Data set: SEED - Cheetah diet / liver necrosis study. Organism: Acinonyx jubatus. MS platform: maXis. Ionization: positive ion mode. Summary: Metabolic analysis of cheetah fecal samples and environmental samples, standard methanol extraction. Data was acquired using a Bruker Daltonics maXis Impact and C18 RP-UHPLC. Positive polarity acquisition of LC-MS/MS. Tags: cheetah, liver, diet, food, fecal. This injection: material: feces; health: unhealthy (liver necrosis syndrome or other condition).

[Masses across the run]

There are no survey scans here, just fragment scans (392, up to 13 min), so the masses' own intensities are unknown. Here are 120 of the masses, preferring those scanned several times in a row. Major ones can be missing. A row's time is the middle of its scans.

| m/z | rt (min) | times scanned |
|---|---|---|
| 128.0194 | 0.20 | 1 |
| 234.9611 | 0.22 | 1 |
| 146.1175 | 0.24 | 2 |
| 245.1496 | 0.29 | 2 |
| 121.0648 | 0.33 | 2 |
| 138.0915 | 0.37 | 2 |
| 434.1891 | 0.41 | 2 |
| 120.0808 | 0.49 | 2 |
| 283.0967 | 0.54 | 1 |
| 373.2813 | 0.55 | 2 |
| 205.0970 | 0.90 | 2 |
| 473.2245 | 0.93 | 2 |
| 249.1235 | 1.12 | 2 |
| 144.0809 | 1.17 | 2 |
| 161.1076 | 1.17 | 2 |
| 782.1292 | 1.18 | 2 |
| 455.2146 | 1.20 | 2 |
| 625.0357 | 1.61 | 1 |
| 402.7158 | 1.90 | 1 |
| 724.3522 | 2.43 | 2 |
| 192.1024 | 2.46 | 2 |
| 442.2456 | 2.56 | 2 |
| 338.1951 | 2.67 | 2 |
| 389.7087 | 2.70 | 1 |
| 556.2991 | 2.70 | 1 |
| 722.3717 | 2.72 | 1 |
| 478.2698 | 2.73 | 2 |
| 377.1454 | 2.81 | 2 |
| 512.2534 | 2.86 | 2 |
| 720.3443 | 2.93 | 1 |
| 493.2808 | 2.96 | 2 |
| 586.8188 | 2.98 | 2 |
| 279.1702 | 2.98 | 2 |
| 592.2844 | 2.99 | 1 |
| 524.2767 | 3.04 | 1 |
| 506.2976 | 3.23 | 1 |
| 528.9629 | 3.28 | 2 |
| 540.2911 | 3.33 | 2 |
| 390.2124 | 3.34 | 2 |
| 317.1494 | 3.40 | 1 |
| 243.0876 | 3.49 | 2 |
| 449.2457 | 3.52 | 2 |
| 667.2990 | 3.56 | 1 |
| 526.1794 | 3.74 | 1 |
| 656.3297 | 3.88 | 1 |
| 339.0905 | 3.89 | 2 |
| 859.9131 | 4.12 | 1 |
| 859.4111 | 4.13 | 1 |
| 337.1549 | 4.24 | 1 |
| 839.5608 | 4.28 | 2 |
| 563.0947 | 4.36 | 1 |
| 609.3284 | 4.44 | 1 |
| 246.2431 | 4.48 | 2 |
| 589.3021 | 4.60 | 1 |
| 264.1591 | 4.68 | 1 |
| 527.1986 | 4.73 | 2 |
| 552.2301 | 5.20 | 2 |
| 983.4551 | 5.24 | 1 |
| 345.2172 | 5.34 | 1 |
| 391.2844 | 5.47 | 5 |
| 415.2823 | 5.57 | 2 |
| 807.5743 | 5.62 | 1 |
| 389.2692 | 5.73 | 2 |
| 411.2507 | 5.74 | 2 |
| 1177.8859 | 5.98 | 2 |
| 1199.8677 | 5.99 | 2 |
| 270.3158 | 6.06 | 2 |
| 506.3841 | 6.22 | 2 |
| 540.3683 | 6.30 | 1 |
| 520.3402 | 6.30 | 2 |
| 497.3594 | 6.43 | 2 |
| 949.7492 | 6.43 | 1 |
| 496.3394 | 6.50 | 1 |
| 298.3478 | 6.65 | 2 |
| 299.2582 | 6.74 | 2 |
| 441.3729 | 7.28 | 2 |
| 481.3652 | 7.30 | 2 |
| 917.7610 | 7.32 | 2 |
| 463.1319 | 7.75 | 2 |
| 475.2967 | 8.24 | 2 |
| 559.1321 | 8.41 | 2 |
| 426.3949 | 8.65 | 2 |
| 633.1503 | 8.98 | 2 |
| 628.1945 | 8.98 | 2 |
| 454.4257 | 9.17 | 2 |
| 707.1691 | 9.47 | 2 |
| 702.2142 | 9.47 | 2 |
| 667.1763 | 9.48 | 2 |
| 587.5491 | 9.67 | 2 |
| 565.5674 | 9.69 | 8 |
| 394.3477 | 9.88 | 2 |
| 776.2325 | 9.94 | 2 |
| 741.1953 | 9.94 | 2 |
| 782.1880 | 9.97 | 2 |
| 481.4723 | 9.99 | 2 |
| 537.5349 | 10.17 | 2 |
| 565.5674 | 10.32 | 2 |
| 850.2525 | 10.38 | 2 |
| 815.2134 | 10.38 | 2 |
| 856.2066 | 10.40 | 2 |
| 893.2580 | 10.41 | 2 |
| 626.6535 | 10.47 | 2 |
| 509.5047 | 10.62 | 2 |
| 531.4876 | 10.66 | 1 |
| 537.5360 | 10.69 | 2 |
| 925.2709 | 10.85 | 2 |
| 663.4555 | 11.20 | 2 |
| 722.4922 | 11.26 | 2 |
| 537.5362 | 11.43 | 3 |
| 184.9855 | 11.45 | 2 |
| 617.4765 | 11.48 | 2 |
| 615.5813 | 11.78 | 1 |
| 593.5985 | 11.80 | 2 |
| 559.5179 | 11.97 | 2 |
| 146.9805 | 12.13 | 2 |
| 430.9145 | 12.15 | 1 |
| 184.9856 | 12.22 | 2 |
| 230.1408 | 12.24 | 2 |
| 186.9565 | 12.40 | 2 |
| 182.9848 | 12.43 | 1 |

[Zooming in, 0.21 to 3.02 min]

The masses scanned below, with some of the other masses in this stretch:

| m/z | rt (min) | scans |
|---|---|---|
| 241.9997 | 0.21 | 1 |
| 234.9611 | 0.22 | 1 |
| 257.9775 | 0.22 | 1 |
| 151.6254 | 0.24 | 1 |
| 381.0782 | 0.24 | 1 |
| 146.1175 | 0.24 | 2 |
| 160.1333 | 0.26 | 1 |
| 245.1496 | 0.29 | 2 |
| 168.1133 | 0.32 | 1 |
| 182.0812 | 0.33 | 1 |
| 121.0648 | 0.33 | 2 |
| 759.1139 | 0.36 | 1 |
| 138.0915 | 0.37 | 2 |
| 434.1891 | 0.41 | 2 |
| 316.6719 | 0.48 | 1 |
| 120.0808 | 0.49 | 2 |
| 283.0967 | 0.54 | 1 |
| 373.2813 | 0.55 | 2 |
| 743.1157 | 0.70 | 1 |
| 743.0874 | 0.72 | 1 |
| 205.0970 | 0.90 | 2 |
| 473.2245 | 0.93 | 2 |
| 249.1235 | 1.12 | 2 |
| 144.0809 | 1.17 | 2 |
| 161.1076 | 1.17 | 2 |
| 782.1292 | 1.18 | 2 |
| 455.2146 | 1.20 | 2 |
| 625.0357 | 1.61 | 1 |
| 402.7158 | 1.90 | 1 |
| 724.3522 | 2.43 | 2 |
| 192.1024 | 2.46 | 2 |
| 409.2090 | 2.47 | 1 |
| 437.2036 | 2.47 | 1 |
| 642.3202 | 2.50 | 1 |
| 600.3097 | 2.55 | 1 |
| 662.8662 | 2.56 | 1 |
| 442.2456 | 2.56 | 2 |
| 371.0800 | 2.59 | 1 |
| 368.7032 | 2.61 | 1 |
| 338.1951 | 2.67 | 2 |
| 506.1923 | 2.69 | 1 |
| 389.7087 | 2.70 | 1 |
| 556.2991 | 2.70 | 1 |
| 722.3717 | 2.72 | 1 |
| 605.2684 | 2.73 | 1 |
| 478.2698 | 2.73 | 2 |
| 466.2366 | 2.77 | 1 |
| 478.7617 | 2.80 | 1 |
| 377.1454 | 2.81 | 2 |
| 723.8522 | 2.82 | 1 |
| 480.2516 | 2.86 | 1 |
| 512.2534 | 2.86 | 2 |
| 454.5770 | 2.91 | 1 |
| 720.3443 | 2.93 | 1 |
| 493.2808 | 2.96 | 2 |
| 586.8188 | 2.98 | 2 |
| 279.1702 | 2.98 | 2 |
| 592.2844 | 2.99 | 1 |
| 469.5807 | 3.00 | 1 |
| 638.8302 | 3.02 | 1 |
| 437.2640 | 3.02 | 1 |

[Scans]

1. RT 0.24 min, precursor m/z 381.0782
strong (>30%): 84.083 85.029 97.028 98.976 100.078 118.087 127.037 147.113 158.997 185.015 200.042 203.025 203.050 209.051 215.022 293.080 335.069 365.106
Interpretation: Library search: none. Formula: undetermined. By mass alone: 147.113 C6H15N2O2+, 118.087 C5H12NO2+, 97.028 C5H5O2+, 85.029 C4H5O2+.

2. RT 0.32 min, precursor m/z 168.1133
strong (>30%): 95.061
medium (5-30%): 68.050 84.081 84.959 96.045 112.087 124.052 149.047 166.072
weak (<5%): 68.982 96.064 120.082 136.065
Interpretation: Best ion formula, uncertain: C8H14N3O+. The call may need more than this one scan. Confidence 0.82.
Fragment ions:
  112.087: C5H10N3+ (C3H4O lost)
  96.045: C5H6NO+ (C3H8N2 lost)
  95.061: C5H7N2+ (C3H7NO lost)
  84.081: C5H10N+ (C3H4N2O lost)
  68.050: C4H6N+ (C4H8N2O lost)

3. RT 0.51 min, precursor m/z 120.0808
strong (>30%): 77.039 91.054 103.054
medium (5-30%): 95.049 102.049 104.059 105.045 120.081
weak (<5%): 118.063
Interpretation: The ion is C8H10N+. Confidence 1.00.
Fragment ions:
  120.081: precursor
  103.054: C8H7+ (NH3 lost)
  91.054: C7H7+ (CH3N lost)
  77.039: C6H5+ (C2H5N lost)

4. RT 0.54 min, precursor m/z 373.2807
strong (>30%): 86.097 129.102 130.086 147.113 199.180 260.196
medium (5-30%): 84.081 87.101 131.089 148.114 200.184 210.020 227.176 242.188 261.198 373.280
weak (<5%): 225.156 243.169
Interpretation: [M+H]+ of C18H36N4O4. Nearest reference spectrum isoleucylisoleucyllysine, CCC(C)C(N)C(=O)NC(C(=O)NC(CCCCN)C(=O)O)C(C)CC; the fit is partial, so an isomer is as likely. Compound class: Organic Polymers > Polypeptides.
Fragment ions:
  373.280: precursor
  260.196: C12H26N3O3+ (C6H11NO lost)
  227.176: C12H23N2O2+ (C6H14N2O2 lost)
  199.180: C11H23N2O+ (C7H14N2O3 lost)
  147.113: C6H15N2O2+
  130.086: C6H12NO2+
  129.102: C6H13N2O+
  86.097: C5H12N+
  84.081: C5H10N+

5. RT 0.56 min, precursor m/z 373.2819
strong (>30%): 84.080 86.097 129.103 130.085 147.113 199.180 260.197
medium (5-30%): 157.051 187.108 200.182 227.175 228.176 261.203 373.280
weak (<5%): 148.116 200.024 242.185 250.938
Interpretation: Putatively isoleucylisoleucyllysine (C18H36N4O4, [M+H]+): CCC(C)C(N)C(=O)NC(C(=O)NC(CCCCN)C(=O)O)C(C)CC Regioisomers cannot be ruled out by MS2. Compound class: Organic Polymers / Polypeptides.
Fragment ions:
  373.280: precursor
  260.197: C12H26N3O3+ (C6H11NO lost)
  227.175: C12H23N2O2+ (C6H14N2O2 lost)
  199.180: C11H23N2O+ (C7H14N2O3 lost)
  147.113: C6H15N2O2+
  129.103: C6H13N2O+
  86.097: C5H12N+
  84.080: C5H10N+

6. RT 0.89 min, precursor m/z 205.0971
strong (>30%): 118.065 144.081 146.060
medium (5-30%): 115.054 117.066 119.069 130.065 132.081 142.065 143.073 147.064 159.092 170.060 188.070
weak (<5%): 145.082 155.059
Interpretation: Putatively Tryptophan (C11H12N2O2, [M+H]+): NC(Cc1c[nH]c2ccccc12)C(=O)O. (Organoheterocyclic compounds / Indoles and derivatives).
Fragment ions:
  188.070: C11H10NO2+ (NH3 lost)
  170.060: C11H8NO+ (H2O + NH3 lost)
  159.092: C10H11N2+ tryptophan immonium
  146.060: C9H8NO+ (C2H5NO lost)
  144.081: C10H10N+ (CH3NO2 lost)
  143.073: C10H9N+•
  142.065: C10H8N+ (CH5NO2 lost)
  132.081: C9H10N+ (*Cc1c[nH]c2ccccc12)
  130.065: C9H8N+ indolylmethyl (quinolinium)
  118.065: C8H8N+ (*c1c[nH]c2ccccc12)
  117.066: C4H9N2O2+ (C7H4 lost)
  115.054: C9H7+ (C2H6N2O2 lost)

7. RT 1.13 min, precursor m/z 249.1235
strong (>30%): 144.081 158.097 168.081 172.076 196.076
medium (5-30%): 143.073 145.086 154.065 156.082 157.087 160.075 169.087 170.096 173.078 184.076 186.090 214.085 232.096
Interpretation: Likely formula C13H16N2O3 ([M+H]+, ion C13H17N2O3+). Confidence 0.82.
Ranked candidates for C13H16N2O3 [M+H]+:
  2-amino-3-[2-(2-hydroxyethyl)-1H-indol-3-yl]propanoic acid, NC(Cc1c(CCO)[nH]c2ccccc12)C(=O)O 0.26
  NC(CC12COCC1Nc1ccccc12)C(=O)O 0.06
  NC(CC12CCOC1Nc1ccccc12)C(=O)O 0.04
  NC(CC12OCCC1Nc1ccccc12)C(=O)O 0.04
  not listed 0.60
Fragment ions:
  214.085: C13H12NO2+ (H2O + NH3 lost)
  196.076: C13H10NO+ (2 H2O + NH3 lost)
  184.076: C12H10NO+
  172.076: C11H10NO+ (C2H7NO2 lost)
  170.096: C12H12N+ (CH5NO3 lost)
  168.081: C12H10N+
  160.075: C10H10NO+ (C3H7NO2 lost)
  158.097: C11H12N+ (C2H5NO3 lost)
  157.087: C8H13O3+ (C5H4N2 lost)
  156.082: C11H10N+ (C2H7NO3 lost)
  154.065: C11H8N+
  144.081: C10H10N+ (C3H7NO3 lost)
  143.073: C10H9N+•

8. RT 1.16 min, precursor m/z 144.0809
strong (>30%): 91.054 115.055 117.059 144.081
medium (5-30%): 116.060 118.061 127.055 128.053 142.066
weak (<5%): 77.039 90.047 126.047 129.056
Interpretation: The ion is C10H10N+. Confidence 1.00. Class: Indoles and derivatives.
Fragment ions:
  144.081: precursor
  127.055: C10H7+ (NH3 lost)
  115.055: C9H7+ (CH3N lost)
  91.054: C7H7+ (C3H3N lost)
  77.039: C6H5+ (C4H5N lost)

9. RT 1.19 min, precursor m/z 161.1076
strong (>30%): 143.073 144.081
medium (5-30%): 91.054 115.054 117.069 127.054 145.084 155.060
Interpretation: Likely Tryptamine, NCCc1c[nH]c2ccccc12 (C10H12N2, [M+H]+). Confidence 0.83. Class: Indoles and derivatives.
Ranked candidates for C10H12N2 [M+H]+:
  Tryptamine, NCCc1c[nH]c2ccccc12 0.83
  not listed 0.17
Fragment ions:
  144.081: C10H10N+ (NH3 lost)
  143.073: C10H9N+•
  117.069: C9H9+ (CH4N2 lost)
  115.054: C9H7+ (CH6N2 lost)
  91.054: C7H7+ (C3H6N2 lost)

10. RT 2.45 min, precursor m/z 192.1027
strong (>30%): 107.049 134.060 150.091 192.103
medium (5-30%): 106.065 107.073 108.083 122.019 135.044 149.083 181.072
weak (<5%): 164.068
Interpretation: The ion is C11H14NO2+. Confidence 1.00. Class: Pyridines and derivatives.
Fragment ions:
  192.103: precursor
  150.091: C9H12NO+ (C2H2O lost)
  149.083: C9H11NO+•
  135.044: C8H7O2+ (C3H7N lost)
  134.060: C8H8NO+ (C3H6O lost)
  107.073: C7H9N+•
  107.049: C7H7O+ (C4H7NO lost)
  106.065: C7H8N+ (C4H6O2 lost)

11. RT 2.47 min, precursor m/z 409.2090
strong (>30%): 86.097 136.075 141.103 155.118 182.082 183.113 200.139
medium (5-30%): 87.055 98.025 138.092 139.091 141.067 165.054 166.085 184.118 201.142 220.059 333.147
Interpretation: Tentatively Asn-Leu-Tyr, CC(C)CC(NC(=O)C(N)CC(N)=O)C(=O)NC(Cc1ccc(O)cc1)C(=O)O or a related isomer (C19H28N4O6, [M+H]+). Confidence 0.52. Class: Polypeptides.
Ranked candidates for C19H28N4O6 [M+H]+:
  Asn-Leu-Tyr, CC(C)CC(NC(=O)C(N)CC(N)=O)C(=O)NC(Cc1ccc(O)cc1)C(=O)O 0.42
  Asn-Ile-Tyr, CCC(C)C(NC(=O)C(N)CC(N)=O)C(=O)NC(Cc1ccc(O)cc1)C(=O)O 0.10
  not listed 0.48
Fragment ions:
  200.139: C9H18N3O2+
  183.113: C9H15N2O2+
  182.082: C9H12NO3+
  166.085: C7H10N4O+•
  165.054: C7H7N3O2+•
  155.118: C8H15N2O+
  141.103: C7H13N2O+
  136.075: C8H10NO+
  87.055: C3H7N2O+
  86.097: C5H12N+

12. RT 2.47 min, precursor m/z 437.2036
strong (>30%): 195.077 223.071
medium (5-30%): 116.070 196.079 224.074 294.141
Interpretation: Best ion formula, uncertain: C20H29N4O7+. Confidence 0.58.
Fragment ions:
  223.071: C10H11N2O4+
  195.077: C9H11N2O3+
  116.070: C5H10NO2+

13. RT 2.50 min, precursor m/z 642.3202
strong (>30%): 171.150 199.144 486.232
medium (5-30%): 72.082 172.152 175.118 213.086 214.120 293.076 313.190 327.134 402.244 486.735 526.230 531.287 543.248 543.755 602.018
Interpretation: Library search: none. Formula: undetermined. By mass alone: 171.150 C9H19N2O+.

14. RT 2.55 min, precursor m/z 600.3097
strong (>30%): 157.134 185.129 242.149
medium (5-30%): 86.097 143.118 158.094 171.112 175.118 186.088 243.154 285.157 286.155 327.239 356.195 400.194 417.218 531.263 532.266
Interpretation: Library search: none. Formula: undetermined. By mass alone: 157.134 C8H17N2O+, 143.118 C7H15N2O+, 86.097 C5H12N+. Commonly read as 86.097 (leucine or isoleucine immonium), though other structures fit.

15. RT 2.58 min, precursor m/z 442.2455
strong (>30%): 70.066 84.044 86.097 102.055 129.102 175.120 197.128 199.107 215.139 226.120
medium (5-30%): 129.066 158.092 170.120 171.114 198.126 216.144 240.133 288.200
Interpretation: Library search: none. Formula: undetermined. By mass alone: 129.102 C6H13N2O+, 129.066 C5H9N2O2+, 102.055 C4H8NO2+, 86.097 C5H12N+, 84.044 C4H6NO+. Commonly read as 86.097 (leucine or isoleucine immonium), 84.044 (glutamate or glutamine fragment), though other structures fit.

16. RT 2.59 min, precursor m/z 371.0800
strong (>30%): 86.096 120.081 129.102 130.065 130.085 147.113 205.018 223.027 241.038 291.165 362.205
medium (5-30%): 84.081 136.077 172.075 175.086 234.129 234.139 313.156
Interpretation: Reads as metal adduct ion. A better scan would help confirm this. Confidence 0.77.

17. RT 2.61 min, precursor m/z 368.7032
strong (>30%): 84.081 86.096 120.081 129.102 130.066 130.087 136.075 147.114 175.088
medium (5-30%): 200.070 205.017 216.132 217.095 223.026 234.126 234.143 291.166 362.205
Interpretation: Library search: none. Formula: undetermined. By mass alone: 147.114 C6H15N2O2+, 130.087 C6H12NO2+, 130.066 C9H8N+, 129.102 C6H13N2O+, 120.081 C8H10N+, 86.096 C5H12N+, 84.081 C5H10N+. Commonly read as 130.066 (indole methylene), 120.081 (phenylalanine immonium), 86.096 (leucine or isoleucine immonium), though other structures fit.

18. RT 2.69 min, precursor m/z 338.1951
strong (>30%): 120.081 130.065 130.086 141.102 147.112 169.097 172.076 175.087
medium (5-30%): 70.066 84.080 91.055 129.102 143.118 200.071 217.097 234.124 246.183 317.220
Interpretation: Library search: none. Formula: undetermined. By mass alone: 147.112 C6H15N2O2+, 143.118 C7H15N2O+, 141.102 C7H13N2O+, 130.086 C6H12NO2+, 130.065 C9H8N+, 129.102 C6H13N2O+, 120.081 C8H10N+, 91.055 C7H7+, 84.080 C5H10N+. Commonly read as 130.065 (indole methylene), 120.081 (phenylalanine immonium), 91.055 (benzyl or tropylium), though other structures fit.

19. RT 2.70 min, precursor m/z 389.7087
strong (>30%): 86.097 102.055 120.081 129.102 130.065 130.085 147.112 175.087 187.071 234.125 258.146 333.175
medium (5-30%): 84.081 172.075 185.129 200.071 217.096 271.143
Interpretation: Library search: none. Formula: undetermined. By mass alone: 130.065 C9H8N+, 120.081 C8H10N+, 102.055 C4H8NO2+, 86.097 C5H12N+, 84.081 C5H10N+. Commonly read as 130.065 (indole methylene), 120.081 (phenylalanine immonium), 86.097 (leucine or isoleucine immonium), though other structures fit.

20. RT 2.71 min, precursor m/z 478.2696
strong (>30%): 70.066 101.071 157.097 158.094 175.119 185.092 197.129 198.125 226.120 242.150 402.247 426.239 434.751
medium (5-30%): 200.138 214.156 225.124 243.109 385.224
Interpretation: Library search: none. Formula: undetermined. By mass alone: 157.097 C7H13N2O2+, 101.071 C4H9N2O+.

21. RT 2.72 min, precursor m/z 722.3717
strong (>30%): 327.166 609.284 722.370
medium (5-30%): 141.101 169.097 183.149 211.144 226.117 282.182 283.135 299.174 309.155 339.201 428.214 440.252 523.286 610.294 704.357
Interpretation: Likely formula C33H51N7O11 ([M+H]+, ion C33H52N7O11+). Confidence 0.86. Class: Polypeptides.
Fragment ions:
  722.370: precursor
  440.252: C20H34N5O6+
  339.201: C15H31O8+
  283.135: C21H17N+•
  282.182: C14H24N3O3+
  211.144: C11H19N2O2+
  183.149: C10H19N2O+
  169.097: C8H13N2O2+

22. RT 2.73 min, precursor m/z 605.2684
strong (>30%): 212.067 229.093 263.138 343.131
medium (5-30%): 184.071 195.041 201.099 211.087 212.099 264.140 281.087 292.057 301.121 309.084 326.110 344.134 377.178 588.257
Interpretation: Likely formula C26H36N8O9 ([M+H]+, ion C26H37N8O9+). Confidence 0.91. Class: Polypeptides.
Ranked candidates for C26H36N8O9 [M+H]+:
  NC(=O)CC(N)C(=O)NC(CC(N)=O)C(=O)NC(CC(N)=O)C(=O)N1CCCC1C(=O)NC(Cc1ccccc1)C(=O)O (in silico) 0.23
  not listed 0.77
Fragment ions:
  377.178: C13H25N6O7+
  326.110: C12H16N5O6+
  212.067: C8H10N3O4+
  211.087: C13H11N2O+
  201.099: C7H13N4O3+
  184.071: C7H10N3O3+

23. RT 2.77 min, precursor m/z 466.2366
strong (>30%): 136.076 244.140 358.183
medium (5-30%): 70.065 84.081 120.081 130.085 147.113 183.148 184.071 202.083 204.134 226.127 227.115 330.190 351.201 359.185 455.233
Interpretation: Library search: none. Formula: undetermined. By mass alone: 147.113 C6H15N2O2+, 136.076 C8H10NO+, 120.081 C8H10N+, 70.065 C4H8N+. Commonly read as 136.076 (tyrosine immonium), 70.065 (proline immonium), though other structures fit.

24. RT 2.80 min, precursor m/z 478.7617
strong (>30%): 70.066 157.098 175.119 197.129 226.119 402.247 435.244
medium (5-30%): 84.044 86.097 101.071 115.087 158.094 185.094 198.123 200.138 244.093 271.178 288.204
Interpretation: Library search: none. Formula: undetermined. By mass alone: 157.098 C7H13N2O2+, 115.087 C5H11N2O+, 101.071 C4H9N2O+, 86.097 C5H12N+, 84.044 C4H6NO+. Commonly read as 86.097 (leucine or isoleucine immonium), 84.044 (glutamate or glutamine fragment), though other structures fit.

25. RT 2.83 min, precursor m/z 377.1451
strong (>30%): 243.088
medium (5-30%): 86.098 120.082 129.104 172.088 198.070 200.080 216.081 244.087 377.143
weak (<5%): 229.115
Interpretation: Best structure, with high confidence: Riboflavin, Cc1cc2nc3c(=O)[nH]c(=O)nc-3n(CC(O)C(O)C(O)CO)c2cc1C (C17H20N4O6, [M+H]+). Confidence 0.92. Class: Pteridines and derivatives.
Ranked candidates for C17H20N4O6 [M+H]+:
  Riboflavin, Cc1cc2nc3c(=O)[nH]c(=O)nc-3n(CC(O)C(O)C(O)CO)c2cc1C 0.92
  not listed 0.08
Fragment ions:
  377.143: precursor
  244.087: C16H10N3+
  243.088: C12H11N4O2+ (*n1c2nc(=O)[nH]c(=O)c-2nc2cc(C)c(C)cc21)
  216.081: C16H10N+
  172.088: C10H10N3+

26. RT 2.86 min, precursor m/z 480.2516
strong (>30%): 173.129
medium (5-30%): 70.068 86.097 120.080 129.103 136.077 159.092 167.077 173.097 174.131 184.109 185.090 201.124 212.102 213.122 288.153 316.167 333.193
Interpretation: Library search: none. Formula: undetermined. By mass alone: 159.092 C10H11N2+, 86.097 C5H12N+.

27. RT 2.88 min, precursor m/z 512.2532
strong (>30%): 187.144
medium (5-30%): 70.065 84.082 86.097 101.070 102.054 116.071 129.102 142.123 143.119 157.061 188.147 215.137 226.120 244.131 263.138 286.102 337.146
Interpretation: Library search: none. Formula: undetermined. By mass alone: 157.061 C6H9N2O3+, 142.123 C8H16NO+, 129.102 C6H13N2O+, 116.071 C5H10NO2+, 86.097 C5H12N+, 70.065 C4H8N+.

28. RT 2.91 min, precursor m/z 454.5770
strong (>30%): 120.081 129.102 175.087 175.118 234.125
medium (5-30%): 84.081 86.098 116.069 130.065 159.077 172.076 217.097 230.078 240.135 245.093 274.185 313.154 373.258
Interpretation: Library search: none. Formula: undetermined. By mass alone: 159.077 C6H11N2O3+, 130.065 C9H8N+, 120.081 C8H10N+, 84.081 C5H10N+. Commonly read as 130.065 (indole methylene), 120.081 (phenylalanine immonium), 84.081 (lysine or pipecolate immonium), though other structures fit.

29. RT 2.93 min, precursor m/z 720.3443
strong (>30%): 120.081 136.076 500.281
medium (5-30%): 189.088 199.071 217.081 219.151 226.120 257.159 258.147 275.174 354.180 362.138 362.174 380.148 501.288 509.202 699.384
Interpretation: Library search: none. Formula: undetermined. By mass alone: 136.076 C8H10NO+, 120.081 C8H10N+. Commonly read as 136.076 (tyrosine immonium), 120.081 (phenylalanine immonium), though other structures fit.

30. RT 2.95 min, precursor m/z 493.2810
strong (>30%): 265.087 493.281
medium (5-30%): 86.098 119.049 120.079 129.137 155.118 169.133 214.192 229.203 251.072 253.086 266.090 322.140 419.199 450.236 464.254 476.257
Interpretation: Likely formula C28H36N4O4 ([M+H]+, ion C28H37N4O4+). Confidence 0.90.
Ranked candidates for C28H36N4O4 [M+H]+:
  O=C1C2c3cc(ccc3OC2c2ccc(O)cc2)C2CC(O)=NCCCN1CCCCNCCCN2 0.27
  O=C1CC2NCCCNCCCCN(CCCN1)C(=O)C=Cc1ccc(O)c(c1)Oc1ccc2cc1 0.15
  O=C1CC2NCCCNCCCCN(CCCN1)C(=O)C1c3c(cccc32)OC1c1ccc(O)cc1 0.14
  not listed 0.44
Fragment ions:
  493.281: precursor
  476.257: C28H34N3O4+ (NH3 lost)
  464.254: C27H34N3O4+ (CH3N lost)
  265.087: C17H13O3+
  253.086: C16H13O3+
  229.203: C11H25N4O+
  214.192: C11H24N3O+
  169.133: C9H17N2O+
  155.118: C8H15N2O+
  119.049: C8H7O+

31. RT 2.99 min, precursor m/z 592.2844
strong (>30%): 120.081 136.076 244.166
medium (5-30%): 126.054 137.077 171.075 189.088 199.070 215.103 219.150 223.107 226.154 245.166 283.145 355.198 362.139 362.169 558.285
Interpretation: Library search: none. Formula: undetermined. By mass alone: 136.076 C8H10NO+, 120.081 C8H10N+. Commonly read as 136.076 (tyrosine immonium), 120.081 (phenylalanine immonium), though other structures fit.

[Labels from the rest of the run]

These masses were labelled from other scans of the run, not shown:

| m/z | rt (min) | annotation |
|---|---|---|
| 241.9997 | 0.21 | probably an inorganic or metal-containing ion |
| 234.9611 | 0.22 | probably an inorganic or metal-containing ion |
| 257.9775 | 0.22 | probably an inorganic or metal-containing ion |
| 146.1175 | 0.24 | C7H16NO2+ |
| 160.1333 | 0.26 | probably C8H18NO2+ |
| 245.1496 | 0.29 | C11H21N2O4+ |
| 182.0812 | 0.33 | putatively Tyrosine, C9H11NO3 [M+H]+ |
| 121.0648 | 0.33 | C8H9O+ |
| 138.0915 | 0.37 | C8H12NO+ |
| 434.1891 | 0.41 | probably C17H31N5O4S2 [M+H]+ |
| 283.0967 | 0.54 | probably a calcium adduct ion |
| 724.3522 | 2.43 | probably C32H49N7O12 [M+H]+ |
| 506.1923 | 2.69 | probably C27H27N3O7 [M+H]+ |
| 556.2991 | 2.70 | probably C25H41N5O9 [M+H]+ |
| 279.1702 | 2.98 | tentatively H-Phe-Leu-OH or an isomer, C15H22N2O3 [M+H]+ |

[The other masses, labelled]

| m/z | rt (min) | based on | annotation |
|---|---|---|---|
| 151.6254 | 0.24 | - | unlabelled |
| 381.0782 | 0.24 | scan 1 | unlabelled |
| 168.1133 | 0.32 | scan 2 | tentatively C8H14N3O+ |
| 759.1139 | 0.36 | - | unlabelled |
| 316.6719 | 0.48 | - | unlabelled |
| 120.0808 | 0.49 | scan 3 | C8H10N+ |
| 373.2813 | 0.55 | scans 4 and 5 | putatively isoleucylisoleucyllysine or an isomer, C18H36N4O4 [M+H]+ |
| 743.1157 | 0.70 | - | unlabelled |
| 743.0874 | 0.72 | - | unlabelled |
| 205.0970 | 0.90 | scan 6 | putatively Tryptophan, C11H12N2O2 [M+H]+ |
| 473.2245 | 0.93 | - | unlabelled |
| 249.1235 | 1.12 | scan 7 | probably C13H16N2O3 [M+H]+ |
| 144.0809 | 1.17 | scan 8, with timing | probably [M+H-NH3]+ of the molecule that gives 161.1076 (likely Tryptamine) |
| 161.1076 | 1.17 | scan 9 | likely Tryptamine, C10H12N2 [M+H]+ |
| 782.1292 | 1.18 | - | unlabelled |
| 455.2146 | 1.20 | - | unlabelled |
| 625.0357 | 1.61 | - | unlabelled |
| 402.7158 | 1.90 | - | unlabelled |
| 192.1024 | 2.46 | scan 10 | C11H14NO2+ |
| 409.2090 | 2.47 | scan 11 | tentatively Asn-Leu-Tyr or an isomer, C19H28N4O6 [M+H]+ |
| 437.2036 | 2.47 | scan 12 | tentatively C20H29N4O7+ |
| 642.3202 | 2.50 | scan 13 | unlabelled |
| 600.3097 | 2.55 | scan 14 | unlabelled |
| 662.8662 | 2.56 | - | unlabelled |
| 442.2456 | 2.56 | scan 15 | unlabelled |
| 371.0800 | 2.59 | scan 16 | probably a metal adduct ion |
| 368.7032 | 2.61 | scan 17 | unlabelled |
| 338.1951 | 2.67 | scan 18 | unlabelled |
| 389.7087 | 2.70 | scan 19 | unlabelled |
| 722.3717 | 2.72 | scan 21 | probably C33H51N7O11 [M+H]+ |
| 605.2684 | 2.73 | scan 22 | probably C26H36N8O9 [M+H]+ |
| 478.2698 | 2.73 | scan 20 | unlabelled |
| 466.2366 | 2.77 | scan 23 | unlabelled |
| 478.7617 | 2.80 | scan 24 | unlabelled |
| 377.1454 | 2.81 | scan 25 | Riboflavin, C17H20N4O6 [M+H]+ |
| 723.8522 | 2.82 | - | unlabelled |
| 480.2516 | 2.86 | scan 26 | unlabelled |
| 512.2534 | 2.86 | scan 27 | unlabelled |
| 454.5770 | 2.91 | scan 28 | unlabelled |
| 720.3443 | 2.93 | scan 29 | unlabelled |
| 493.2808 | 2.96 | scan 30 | probably C28H36N4O4 [M+H]+ |
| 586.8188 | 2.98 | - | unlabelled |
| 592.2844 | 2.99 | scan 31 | unlabelled |
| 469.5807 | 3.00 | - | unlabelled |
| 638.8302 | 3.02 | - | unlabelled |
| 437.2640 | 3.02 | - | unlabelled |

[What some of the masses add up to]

- At 1.17 min, 2 masses probably come from one molecule, likely Tryptamine (C10H12N2): 161.1076 [M+H]+ and 144.0809 [M+H-NH3]+.